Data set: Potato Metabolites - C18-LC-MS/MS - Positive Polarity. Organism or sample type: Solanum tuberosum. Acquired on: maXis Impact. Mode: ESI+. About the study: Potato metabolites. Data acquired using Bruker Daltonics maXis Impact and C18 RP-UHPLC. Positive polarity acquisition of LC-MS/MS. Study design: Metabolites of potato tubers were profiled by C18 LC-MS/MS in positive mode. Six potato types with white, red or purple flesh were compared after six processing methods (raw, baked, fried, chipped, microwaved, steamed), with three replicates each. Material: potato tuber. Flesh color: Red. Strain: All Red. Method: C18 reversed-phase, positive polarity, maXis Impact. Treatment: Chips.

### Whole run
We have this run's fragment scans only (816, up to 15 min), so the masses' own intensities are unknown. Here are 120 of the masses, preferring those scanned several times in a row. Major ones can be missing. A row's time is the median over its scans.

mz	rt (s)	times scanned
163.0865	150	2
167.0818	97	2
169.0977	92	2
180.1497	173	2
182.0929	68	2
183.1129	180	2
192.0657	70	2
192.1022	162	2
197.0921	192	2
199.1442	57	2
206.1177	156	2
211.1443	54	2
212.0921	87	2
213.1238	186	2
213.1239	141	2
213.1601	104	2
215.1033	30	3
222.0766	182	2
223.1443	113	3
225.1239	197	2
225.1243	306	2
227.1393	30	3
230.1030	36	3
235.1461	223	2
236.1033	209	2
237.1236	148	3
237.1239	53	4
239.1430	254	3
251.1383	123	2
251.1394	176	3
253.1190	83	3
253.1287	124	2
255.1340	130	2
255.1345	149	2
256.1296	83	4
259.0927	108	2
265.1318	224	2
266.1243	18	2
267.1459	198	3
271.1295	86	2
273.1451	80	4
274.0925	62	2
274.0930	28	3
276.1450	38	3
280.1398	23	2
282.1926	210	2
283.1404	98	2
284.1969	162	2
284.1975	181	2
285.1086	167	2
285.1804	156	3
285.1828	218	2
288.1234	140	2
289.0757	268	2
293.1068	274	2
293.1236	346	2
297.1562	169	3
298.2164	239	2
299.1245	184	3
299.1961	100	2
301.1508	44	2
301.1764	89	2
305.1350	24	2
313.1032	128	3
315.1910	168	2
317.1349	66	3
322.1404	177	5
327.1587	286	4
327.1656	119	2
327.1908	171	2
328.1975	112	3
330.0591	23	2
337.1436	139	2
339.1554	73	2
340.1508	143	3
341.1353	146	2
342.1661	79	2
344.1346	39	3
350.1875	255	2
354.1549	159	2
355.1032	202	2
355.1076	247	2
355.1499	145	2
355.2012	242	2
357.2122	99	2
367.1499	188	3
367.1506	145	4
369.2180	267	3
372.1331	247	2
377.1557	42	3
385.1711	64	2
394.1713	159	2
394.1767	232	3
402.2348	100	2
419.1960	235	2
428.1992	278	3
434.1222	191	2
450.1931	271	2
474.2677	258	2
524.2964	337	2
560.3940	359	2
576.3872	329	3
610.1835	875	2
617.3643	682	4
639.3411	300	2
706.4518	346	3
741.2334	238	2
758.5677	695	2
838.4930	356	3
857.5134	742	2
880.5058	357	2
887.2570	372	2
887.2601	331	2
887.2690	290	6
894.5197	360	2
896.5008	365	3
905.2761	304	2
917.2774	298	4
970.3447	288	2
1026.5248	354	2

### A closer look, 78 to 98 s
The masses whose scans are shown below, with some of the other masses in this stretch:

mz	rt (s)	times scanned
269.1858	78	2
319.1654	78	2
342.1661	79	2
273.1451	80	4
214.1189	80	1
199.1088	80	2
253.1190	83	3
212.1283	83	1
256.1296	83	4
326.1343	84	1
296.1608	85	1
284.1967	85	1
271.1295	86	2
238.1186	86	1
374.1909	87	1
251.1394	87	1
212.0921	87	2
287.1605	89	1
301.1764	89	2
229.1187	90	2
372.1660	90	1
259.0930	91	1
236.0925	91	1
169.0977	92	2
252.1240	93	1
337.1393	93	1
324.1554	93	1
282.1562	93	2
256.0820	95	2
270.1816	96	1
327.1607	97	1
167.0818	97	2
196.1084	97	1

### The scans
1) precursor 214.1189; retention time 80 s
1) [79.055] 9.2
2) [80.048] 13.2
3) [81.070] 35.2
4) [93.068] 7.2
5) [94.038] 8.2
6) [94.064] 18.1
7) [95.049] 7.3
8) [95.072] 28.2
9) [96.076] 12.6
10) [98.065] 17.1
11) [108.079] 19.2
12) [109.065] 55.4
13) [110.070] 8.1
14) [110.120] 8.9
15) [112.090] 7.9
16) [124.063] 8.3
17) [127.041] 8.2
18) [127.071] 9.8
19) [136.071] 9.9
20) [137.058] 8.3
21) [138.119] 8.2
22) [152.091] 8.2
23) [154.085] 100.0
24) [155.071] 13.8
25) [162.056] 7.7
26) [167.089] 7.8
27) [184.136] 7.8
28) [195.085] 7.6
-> Best ion formula, uncertain: C9H16N3O3+. Confidence 0.66.
Assigned peaks: 79.055 C6H7+ (C3H9N3O3 lost); 81.070 C6H9+ (C3H7N3O3 lost); 94.064 C6H8N+ (C3H8N2O3 lost); 95.049 C6H7O+ (C3H9N3O2 lost); 109.065 C7H9O+ (C2H7N3O2 lost); 136.071 C3H10N3O3+ (C6H6 lost); 154.085 C8H12NO2+ (CH4N2O lost); 155.071 C8H11O3+ (CH5N3 lost)

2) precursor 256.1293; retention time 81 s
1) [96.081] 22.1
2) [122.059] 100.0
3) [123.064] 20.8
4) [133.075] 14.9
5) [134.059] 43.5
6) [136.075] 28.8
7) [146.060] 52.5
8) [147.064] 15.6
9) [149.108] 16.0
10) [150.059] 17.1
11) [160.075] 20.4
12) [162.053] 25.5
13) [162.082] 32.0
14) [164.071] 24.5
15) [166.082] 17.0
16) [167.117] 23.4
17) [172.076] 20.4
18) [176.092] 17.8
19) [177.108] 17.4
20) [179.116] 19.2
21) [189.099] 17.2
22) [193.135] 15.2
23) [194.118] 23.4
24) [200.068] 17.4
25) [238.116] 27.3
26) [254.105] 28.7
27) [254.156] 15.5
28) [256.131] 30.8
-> Best ion formula, uncertain: C11H18N3O4+. A better scan would help confirm this.

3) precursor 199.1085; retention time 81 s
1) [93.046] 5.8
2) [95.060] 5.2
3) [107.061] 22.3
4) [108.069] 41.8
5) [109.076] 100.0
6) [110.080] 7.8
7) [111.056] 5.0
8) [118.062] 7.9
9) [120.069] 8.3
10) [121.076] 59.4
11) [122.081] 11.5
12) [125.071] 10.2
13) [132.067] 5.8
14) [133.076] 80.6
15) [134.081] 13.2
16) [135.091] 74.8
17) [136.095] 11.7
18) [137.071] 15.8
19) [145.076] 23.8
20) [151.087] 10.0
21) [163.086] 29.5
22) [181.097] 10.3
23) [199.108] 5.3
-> Likely formula C9H14N2O3 ([M+H]+, ion C9H15N2O3+). Confidence 1.00. Likely class: Diazines.
Candidates for C9H14N2O3 [M+H]+, with the chance of each: 2-Methyl-3-(2',3',4'-trihydroxybutyl)pyrazine, Cc1nccnc1CC(O)C(O)CO: 0.36; 4-(6-methylpyrazin-2-yl)butane-1,2,3-triol, Cc1cncc(CC(O)C(O)CO)n1: 0.17; none of these: 0.47
Assigned peaks: 95.060 C5H7N2+ (C4H8O3 lost); 107.061 C6H7N2+ (C3H8O3 lost); 108.069 C6H8N2+•; 109.076 C6H9N2+ (C3H6O3 lost); 111.056 C5H7N2O+ (C4H8O2 lost); 121.076 C7H9N2+ (C2H6O3 lost); 125.071 C6H9N2O+ (C3H6O2 lost); 133.076 C8H9N2+; 135.091 C8H11N2+ (CH2O2 + H2O lost); 137.071 C7H9N2O+ (C2H6O2 lost); 145.076 C9H9N2+ (3 H2O lost); 151.087 C8H11N2O+ (CH4O2 lost); 163.086 C9H11N2O+ (2 H2O lost); 181.097 C9H13N2O2+ (H2O lost); 199.108 precursor

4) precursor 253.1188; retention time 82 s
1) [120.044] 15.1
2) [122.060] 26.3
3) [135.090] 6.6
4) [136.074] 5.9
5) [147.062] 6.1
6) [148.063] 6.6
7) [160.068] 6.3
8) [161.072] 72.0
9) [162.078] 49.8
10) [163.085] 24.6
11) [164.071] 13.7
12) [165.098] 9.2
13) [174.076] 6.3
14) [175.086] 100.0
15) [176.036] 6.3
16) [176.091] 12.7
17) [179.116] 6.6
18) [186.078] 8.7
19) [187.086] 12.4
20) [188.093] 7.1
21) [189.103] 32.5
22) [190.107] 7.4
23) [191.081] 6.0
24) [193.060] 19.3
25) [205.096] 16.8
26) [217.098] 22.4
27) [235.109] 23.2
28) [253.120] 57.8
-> Composition C12H17N2O4+; not identified further. Confidence 1.00.
Assigned peaks: 120.044 C7H6NO+ (C5H11NO3 lost); 122.060 C7H8NO+ (C5H9NO3 lost); 135.090 C8H11N2+ (C4H6O4 lost); 161.072 C9H9N2O+ (C3H8O3 lost); 162.078 C9H10N2O+•; 164.071 C9H10NO2+ (C3H7NO2 lost); 174.076 C7H12NO4+ (C5H5N lost); 175.086 C10H11N2O+ (C2H6O3 lost); 187.086 C11H11N2O+; 189.103 C11H13N2O+ (CH2O2 + H2O lost); 191.081 C10H11N2O2+ (C2H6O2 lost); 193.060 C9H9N2O3+ (C3H8O lost); 205.096 C11H13N2O2+ (CH4O2 lost); 217.098 C12H13N2O2+ (2 H2O lost); 235.109 C12H15N2O3+ (H2O lost); 253.120 precursor

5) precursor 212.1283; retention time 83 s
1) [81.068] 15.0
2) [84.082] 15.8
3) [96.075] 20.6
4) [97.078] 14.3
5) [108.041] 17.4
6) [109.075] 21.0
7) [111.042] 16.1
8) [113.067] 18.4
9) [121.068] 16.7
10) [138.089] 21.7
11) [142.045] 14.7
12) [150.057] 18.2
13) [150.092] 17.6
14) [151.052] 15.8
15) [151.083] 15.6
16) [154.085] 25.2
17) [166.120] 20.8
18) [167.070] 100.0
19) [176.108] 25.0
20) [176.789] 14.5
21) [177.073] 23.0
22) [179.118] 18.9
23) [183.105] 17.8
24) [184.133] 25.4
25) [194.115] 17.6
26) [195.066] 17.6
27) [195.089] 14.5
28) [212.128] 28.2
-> Composition C11H18NO3+; not identified further. Some main peaks are unassigned, so the spectrum may be mixed.

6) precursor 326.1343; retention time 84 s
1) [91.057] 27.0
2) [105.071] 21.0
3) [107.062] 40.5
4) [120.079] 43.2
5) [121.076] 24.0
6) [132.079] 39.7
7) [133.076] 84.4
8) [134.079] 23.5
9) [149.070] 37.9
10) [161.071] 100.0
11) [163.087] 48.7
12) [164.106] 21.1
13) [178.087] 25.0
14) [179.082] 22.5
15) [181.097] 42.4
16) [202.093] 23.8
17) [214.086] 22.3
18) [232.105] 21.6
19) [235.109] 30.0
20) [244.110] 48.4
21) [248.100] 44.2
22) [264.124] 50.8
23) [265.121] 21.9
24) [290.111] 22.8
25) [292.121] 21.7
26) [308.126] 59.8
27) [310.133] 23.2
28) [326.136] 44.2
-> Best ion formula, uncertain: C14H20N3O6+. Confidence 0.56.
Assigned peaks: 105.071 C8H9+; 121.076 C7H9N2+; 133.076 C8H9N2+ (C6H11NO6 lost); 149.070 C8H9N2O+ (C6H11NO5 lost); 161.071 C9H9N2O+ (C5H11NO5 lost); 163.087 C9H11N2O+ (C5H9NO5 lost); 164.106 C10H14NO+ (C4H6N2O5 lost); 178.087 C10H12NO2+ (C4H8N2O4 lost); 179.082 C9H11N2O2+ (C5H9NO4 lost); 181.097 C9H13N2O2+ (C5H7NO4 lost); 214.086 C13H12NO2+; 235.109 C12H15N2O3+ (C2H5NO3 lost); 244.110 C13H14N3O2+; 308.126 C14H18N3O5+ (H2O lost); 326.136 precursor

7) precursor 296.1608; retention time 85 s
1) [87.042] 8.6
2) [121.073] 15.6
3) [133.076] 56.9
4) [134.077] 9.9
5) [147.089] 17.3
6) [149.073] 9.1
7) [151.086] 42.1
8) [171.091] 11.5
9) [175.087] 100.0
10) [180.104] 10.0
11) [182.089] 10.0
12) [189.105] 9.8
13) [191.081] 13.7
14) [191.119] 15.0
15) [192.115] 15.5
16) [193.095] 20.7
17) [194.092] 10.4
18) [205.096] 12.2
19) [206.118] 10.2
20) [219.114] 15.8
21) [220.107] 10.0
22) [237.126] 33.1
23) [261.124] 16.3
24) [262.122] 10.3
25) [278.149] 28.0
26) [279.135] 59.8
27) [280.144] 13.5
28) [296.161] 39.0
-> Likely formula C14H21N3O4 ([M+H]+, ion C14H22N3O4+). Confidence 0.90.
Assigned peaks: 133.076 C8H9N2+ (C6H13NO4 lost); 151.086 C8H11N2O+ (C6H11NO3 lost); 171.091 C11H11N2+; 175.087 C10H11N2O+ (C4H11NO3 lost); 191.081 C10H11N2O2+ (C4H11NO2 lost); 191.119 C11H15N2O+ (C3H7NO3 lost); 192.115 C12H16O2+•; 194.092 C9H12N3O2+ (C5H10O2 lost); 205.096 C11H13N2O2+ (C3H9NO2 lost); 206.118 C12H16NO2+ (C2H6N2O2 lost); 219.114 C12H15N2O2+ (C2H7NO2 lost); 220.107 C11H14N3O2+ (C3H8O2 lost); 261.124 C14H17N2O3+ (H2O + NH3 lost); 278.149 C14H20N3O3+ (H2O lost); 279.135 C14H19N2O4+ (NH3 lost); 296.161 precursor

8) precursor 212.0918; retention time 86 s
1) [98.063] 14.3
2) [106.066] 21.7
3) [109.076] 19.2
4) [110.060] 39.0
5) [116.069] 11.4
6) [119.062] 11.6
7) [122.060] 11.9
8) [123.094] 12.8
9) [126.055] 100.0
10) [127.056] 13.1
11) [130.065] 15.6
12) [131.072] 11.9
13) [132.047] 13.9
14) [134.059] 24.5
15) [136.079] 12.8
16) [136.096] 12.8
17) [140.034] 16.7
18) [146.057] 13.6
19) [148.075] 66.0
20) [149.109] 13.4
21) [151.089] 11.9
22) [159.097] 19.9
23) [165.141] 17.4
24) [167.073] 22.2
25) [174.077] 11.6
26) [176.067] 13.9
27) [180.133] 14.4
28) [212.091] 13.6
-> Composition C10H14NO4+; not identified further. Confidence 0.95.
Assigned peaks: 106.066 C7H8N+ (C3H6O4 lost); 110.060 C6H8NO+ (C4H6O3 lost); 122.060 C7H8NO+ (C3H6O3 lost); 126.055 C6H8NO2+ (C4H6O2 lost); 130.065 C9H8N+; 131.072 C9H9N+•; 134.059 C8H8NO+ (C2H6O3 lost); 140.034 C6H6NO3+ (C4H8O lost); 148.075 C9H10NO+ (CH2O2 + H2O lost); 174.077 C7H12NO4+ (C3H2 lost); 212.091 precursor

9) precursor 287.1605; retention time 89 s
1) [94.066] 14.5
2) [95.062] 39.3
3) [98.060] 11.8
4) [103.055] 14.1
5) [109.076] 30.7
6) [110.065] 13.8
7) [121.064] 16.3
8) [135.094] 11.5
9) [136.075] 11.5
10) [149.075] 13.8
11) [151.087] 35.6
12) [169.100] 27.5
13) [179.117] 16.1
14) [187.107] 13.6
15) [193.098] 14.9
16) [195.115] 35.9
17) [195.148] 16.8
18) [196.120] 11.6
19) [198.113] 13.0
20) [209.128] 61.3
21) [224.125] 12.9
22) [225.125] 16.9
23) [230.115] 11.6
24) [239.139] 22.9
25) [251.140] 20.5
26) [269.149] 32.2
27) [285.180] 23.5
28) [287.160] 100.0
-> Mass differences fit H2O to 269.149, 2 H2O to 251.140. By mass alone: 109.076 C6H9N2+, 103.055 C8H7+, 94.066 C6H8N+. No formula scored well. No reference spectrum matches.

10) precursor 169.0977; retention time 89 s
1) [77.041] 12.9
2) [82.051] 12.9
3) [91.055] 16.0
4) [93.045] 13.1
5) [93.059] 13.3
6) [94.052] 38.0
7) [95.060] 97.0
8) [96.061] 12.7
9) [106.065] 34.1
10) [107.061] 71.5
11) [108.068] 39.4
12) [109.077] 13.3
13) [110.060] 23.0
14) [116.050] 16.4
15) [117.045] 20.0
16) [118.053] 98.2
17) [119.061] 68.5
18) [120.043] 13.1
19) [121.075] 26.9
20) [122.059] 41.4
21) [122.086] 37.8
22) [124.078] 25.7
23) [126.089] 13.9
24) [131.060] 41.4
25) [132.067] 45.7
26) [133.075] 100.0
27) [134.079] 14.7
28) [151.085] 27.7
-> Likely formula C8H12N2O2 ([M+H]+, ion C8H13N2O2+). Confidence 0.95.
Assigned peaks: 91.055 C7H7+ (CH6N2O2 lost); 93.045 C5H5N2+ (C3H8O2 lost); 94.052 C5H6N2+•; 95.060 C5H7N2+ (C3H6O2 lost); 106.065 C7H8N+ (CH5NO2 lost); 107.061 C6H7N2+ (C2H6O2 lost); 108.068 C6H8N2+•; 110.060 C6H8NO+ (C2H5NO lost); 116.050 C8H6N+ (2 H2O + NH3 lost); 117.045 C7H5N2+; 118.053 C7H6N2+•; 119.061 C7H7N2+; 121.075 C7H9N2+ (CH4O2 lost); 122.059 C7H8NO+ (CH5NO lost); 132.067 C8H8N2+•; 133.075 C8H9N2+ (2 H2O lost)

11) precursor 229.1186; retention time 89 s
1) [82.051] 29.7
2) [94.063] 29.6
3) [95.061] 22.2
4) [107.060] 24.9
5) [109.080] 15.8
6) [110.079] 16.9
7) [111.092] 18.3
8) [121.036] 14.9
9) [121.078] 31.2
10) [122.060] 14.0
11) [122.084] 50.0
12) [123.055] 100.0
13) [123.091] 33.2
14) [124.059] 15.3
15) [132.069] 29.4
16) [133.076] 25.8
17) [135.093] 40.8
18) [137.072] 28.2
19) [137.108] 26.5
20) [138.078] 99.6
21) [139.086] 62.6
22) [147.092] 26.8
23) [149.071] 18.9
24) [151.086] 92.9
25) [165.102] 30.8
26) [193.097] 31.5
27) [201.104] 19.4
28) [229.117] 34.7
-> Likely formula C10H16N2O4 ([M+H]+, ion C10H17N2O4+). Confidence 0.97. Likely class: Diazines.
Candidates for C10H16N2O4 [M+H]+, with the chance of each: 1-(5-ethylpyrazin-2-yl)butane-1,2,3,4-tetrol, CCc1cnc(C(O)C(O)C(O)CO)cn1: 0.18; 1-(6-ethylpyrazin-2-yl)butane-1,2,3,4-tetrol, CCc1cncc(C(O)C(O)C(O)CO)n1: 0.14; 1-(5,6-dimethylpyrazin-2-yl)butane-1,2,3,4-tetrol, Cc1ncc(C(O)C(O)C(O)CO)nc1C: 0.04; none of these: 0.64
Assigned peaks: 95.061 C5H7N2+ (C5H10O4 lost); 107.060 C6H7N2+ (C4H10O4 lost); 111.092 C6H11N2+ (C4H6O4 lost); 122.060 C7H8NO+ (C3H9NO3 lost); 122.084 C7H10N2+•; 123.055 C6H7N2O+ (C4H10O3 lost); 123.091 C7H11N2+ (C3H6O4 lost); 132.069 C8H8N2+•; 133.076 C8H9N2+; 135.093 C8H11N2+ (C2H6O4 lost); 137.072 C7H9N2O+ (C3H8O3 lost); 137.108 C8H13N2+ (C2H4O4 lost); 138.078 C7H10N2O+•; 139.086 C7H11N2O+ (C3H6O3 lost); 147.092 C9H11N2+; 149.071 C8H9N2O+; 151.086 C8H11N2O+ (C2H6O3 lost); 165.102 C9H13N2O+ (CH2O2 + H2O lost); 193.097 C10H13N2O2+ (2 H2O lost); 229.117 precursor

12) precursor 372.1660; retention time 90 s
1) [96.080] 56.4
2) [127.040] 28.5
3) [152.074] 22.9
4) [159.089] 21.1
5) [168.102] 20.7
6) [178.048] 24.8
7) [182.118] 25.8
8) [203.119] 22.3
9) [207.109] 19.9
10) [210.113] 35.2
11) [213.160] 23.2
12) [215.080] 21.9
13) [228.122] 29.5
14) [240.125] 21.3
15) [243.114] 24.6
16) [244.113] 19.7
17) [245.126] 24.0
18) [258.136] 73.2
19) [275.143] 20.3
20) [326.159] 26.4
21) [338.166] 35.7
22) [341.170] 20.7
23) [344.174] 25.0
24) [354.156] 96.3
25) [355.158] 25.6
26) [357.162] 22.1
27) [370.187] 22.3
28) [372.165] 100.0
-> Best ion formula, uncertain: C18H22N5O4+. Confidence 0.54.
Assigned peaks: 96.080 C6H10N+; 127.040 C9H5N+•; 168.102 C9H14NO2+; 178.048 C7H6N4O2+•; 182.118 C10H16NO2+ (C8H6N4O2 lost); 203.119 C12H15N2O+ (C6H7N3O3 lost); 207.109 C6H15N4O4+ (C12H7N lost); 210.113 C11H16NO3+ (C7H6N4O lost); 228.122 C11H18NO4+ (C7H4N4 lost); 240.125 C13H14N5+ (C5H8O4 lost); 243.114 C14H15N2O2+ (C4H7N3O2 lost); 245.126 C9H17N4O4+ (C9H5N lost); 258.136 C13H16N5O+ (C5H6O3 lost); 326.159 C17H20N5O2+ (CH2O2 lost); 344.174 C17H22N5O3+ (CO lost); 354.156 C18H20N5O3+ (H2O lost); 372.165 precursor

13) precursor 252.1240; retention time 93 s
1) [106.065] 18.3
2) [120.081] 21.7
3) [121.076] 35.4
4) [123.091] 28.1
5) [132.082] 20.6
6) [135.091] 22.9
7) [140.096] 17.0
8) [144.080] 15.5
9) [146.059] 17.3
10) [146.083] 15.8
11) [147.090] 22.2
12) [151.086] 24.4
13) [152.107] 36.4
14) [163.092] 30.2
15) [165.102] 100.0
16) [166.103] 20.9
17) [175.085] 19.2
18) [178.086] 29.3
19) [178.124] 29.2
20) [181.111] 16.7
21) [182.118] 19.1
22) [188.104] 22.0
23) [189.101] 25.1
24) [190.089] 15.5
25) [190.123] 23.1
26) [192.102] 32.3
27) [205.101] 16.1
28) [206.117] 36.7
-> Best ion formula, uncertain: C13H18NO4+.

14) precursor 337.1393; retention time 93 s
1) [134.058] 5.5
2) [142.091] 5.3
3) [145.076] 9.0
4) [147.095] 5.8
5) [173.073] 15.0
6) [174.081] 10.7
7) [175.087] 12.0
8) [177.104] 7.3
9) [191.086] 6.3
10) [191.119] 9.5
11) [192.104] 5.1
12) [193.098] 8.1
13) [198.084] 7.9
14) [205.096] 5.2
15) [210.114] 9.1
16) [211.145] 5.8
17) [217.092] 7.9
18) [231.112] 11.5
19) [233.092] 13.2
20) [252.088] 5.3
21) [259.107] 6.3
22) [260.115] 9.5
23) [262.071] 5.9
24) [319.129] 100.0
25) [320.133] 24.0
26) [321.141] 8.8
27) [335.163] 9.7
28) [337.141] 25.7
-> Best ion formula, uncertain: C16H21N2O6+. Confidence 0.57.
Assigned peaks: 145.076 C9H9N2+ (C7H12O6 lost); 175.087 C10H11N2O+ (C6H10O5 lost); 191.086 C15H11+; 191.119 C11H15N2O+ (C5H6O5 lost); 193.098 C10H13N2O2+ (C6H8O4 lost); 205.096 C11H13N2O2+ (C5H8O4 lost); 231.112 C13H15N2O2+ (C3H6O4 lost); 233.092 C12H13N2O3+ (C4H8O3 lost); 259.107 C14H15N2O3+ (C2H6O3 lost); 262.071 C13H12NO5+ (C3H9NO lost); 319.129 C16H19N2O5+ (H2O lost); 337.141 precursor

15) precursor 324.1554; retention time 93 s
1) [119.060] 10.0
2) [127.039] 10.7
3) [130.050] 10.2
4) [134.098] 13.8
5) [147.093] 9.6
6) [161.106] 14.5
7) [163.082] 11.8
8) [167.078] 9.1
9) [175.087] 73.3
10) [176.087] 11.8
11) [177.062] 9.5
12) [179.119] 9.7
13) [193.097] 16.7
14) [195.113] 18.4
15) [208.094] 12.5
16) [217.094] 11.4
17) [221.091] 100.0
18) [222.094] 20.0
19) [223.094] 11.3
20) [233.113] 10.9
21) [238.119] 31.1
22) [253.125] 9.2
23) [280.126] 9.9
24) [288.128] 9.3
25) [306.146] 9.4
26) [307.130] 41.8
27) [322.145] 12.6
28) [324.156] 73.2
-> Likely formula C15H21N3O5 ([M+H]+, ion C15H22N3O5+). Confidence 0.82.
Assigned peaks: 119.060 C7H7N2+; 127.039 C6H7O3+ (C9H15N3O2 lost); 130.050 C5H8NO3+ (C10H14N2O2 lost); 161.106 C10H13N2+ (C5H9NO5 lost); 175.087 C10H11N2O+ (C5H11NO4 lost); 193.097 C10H13N2O2+ (C5H9NO3 lost); 195.113 C10H15N2O2+ (C5H7NO3 lost); 221.091 C11H13N2O3+ (C4H9NO2 lost); 233.113 C9H17N2O5+ (C6H5N lost); 238.119 C11H16N3O3+ (C4H6O2 lost); 306.146 C15H20N3O4+ (H2O lost); 307.130 C15H19N2O5+ (NH3 lost); 324.156 precursor

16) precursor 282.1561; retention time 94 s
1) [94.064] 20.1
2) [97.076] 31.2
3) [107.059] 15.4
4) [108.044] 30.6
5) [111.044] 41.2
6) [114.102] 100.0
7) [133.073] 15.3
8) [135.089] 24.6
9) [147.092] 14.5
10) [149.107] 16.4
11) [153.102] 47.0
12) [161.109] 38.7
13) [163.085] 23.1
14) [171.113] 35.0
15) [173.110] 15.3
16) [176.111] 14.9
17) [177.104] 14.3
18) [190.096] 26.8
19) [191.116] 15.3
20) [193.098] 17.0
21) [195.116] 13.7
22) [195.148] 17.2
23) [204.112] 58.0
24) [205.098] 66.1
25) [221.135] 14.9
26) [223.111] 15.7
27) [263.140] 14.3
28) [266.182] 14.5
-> By mass alone: 97.076 C5H9N2+. Ranked ion formulas (unconfirmed): C12H20N5O3+, score 0.27. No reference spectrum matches.

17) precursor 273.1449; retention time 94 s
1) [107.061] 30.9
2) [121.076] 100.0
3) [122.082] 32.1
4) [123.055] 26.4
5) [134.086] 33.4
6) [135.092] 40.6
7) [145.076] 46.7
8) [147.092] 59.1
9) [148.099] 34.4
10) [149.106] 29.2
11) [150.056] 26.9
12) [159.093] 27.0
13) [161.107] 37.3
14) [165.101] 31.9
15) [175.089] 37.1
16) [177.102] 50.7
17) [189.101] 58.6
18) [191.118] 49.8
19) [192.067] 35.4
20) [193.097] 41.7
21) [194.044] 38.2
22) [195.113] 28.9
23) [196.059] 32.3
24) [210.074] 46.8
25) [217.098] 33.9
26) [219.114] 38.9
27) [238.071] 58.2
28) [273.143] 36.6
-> Best ion formula, uncertain: C12H21N2O5+. Confidence 0.54.
Assigned peaks: 107.061 C6H7N2+ (C6H14O5 lost); 121.076 C7H9N2+ (C5H12O5 lost); 123.055 C6H7N2O+ (C6H14O4 lost); 135.092 C8H11N2+ (C4H10O5 lost); 145.076 C9H9N2+; 147.092 C9H11N2+; 148.099 C9H12N2+•; 150.056 C8H8NO2+; 159.093 C10H11N2+; 161.107 C10H13N2+; 165.101 C9H13N2O+ (C3H8O4 lost); 177.102 C10H13N2O+; 189.101 C11H13N2O+; 191.118 C11H15N2O+; 193.097 C10H13N2O2+; 195.113 C10H15N2O2+ (C2H6O3 lost); 219.114 C12H15N2O2+ (3 H2O lost); 273.143 precursor

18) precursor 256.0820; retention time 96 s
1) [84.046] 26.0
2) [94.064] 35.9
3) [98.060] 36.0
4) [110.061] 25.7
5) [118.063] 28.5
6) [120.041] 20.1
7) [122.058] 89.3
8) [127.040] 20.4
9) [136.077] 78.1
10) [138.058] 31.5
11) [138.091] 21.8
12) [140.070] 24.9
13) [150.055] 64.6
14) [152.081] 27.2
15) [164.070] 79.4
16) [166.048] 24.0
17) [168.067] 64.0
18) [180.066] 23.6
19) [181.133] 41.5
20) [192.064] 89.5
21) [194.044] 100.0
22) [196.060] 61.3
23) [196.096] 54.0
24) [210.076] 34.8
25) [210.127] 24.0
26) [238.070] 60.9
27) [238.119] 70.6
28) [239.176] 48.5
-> Composition C11H14NO6+; not identified further. Confidence 0.97.
Assigned peaks: 94.064 C6H8N+ (C5H6O6 lost); 98.060 C5H8NO+ (C6H6O5 lost); 110.061 C6H8NO+ (C5H6O5 lost); 127.040 C6H7O3+ (C5H7NO3 lost); 138.091 C8H12NO+ (C3H2O5 lost); 140.070 C7H10NO2+ (C4H4O4 lost); 150.055 C8H8NO2+ (C3H6O4 lost); 164.070 C9H10NO2+ (C2H4O4 lost); 180.066 C9H10NO3+ (C2H4O3 lost); 192.064 C10H10NO3+ (CH2O2 + H2O lost); 194.044 C9H8NO4+ (C2H6O2 lost); 196.060 C9H10NO4+ (C2H4O2 lost); 210.076 C10H12NO4+ (CH2O2 lost); 238.070 C11H12NO5+ (H2O lost)

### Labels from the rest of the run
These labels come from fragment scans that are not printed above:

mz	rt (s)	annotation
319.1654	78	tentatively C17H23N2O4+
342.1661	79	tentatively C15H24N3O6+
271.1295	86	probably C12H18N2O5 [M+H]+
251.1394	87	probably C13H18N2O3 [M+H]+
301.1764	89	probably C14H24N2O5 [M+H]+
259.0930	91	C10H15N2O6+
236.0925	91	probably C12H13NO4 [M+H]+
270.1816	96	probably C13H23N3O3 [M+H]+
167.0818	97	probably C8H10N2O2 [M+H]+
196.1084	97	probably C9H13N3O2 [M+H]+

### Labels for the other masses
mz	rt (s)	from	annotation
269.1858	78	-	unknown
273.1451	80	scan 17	tentatively C12H21N2O5+
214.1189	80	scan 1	tentatively C9H16N3O3+
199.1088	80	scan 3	probably C9H14N2O3 [M+H]+
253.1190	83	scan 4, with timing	probably [M+H-H2O]+ of the molecule that gives 271.1295 (C12H18N2O5)
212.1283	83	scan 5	probably C11H18NO3+ (the spectrum may be mixed)
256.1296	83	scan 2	tentatively C11H18N3O4+
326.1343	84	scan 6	tentatively C14H20N3O6+
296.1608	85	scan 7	probably C14H21N3O4 [M+H]+
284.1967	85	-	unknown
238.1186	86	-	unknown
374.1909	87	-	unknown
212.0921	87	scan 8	C10H14NO4+
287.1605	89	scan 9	unknown
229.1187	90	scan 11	probably C10H16N2O4 [M+H]+
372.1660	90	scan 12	tentatively C18H22N5O4+
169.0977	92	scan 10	probably C8H12N2O2 [M+H]+
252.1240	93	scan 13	tentatively C13H18NO4+
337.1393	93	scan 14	tentatively C16H21N2O6+
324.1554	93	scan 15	probably C15H21N3O5 [M+H]+
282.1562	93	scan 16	unknown
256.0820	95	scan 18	C11H14NO6+
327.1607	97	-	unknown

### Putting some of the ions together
- At 86 s, 2 masses probably come from one molecule, C12H18N2O5: 271.1295 [M+H]+ and 253.1190 [M+H-H2O]+.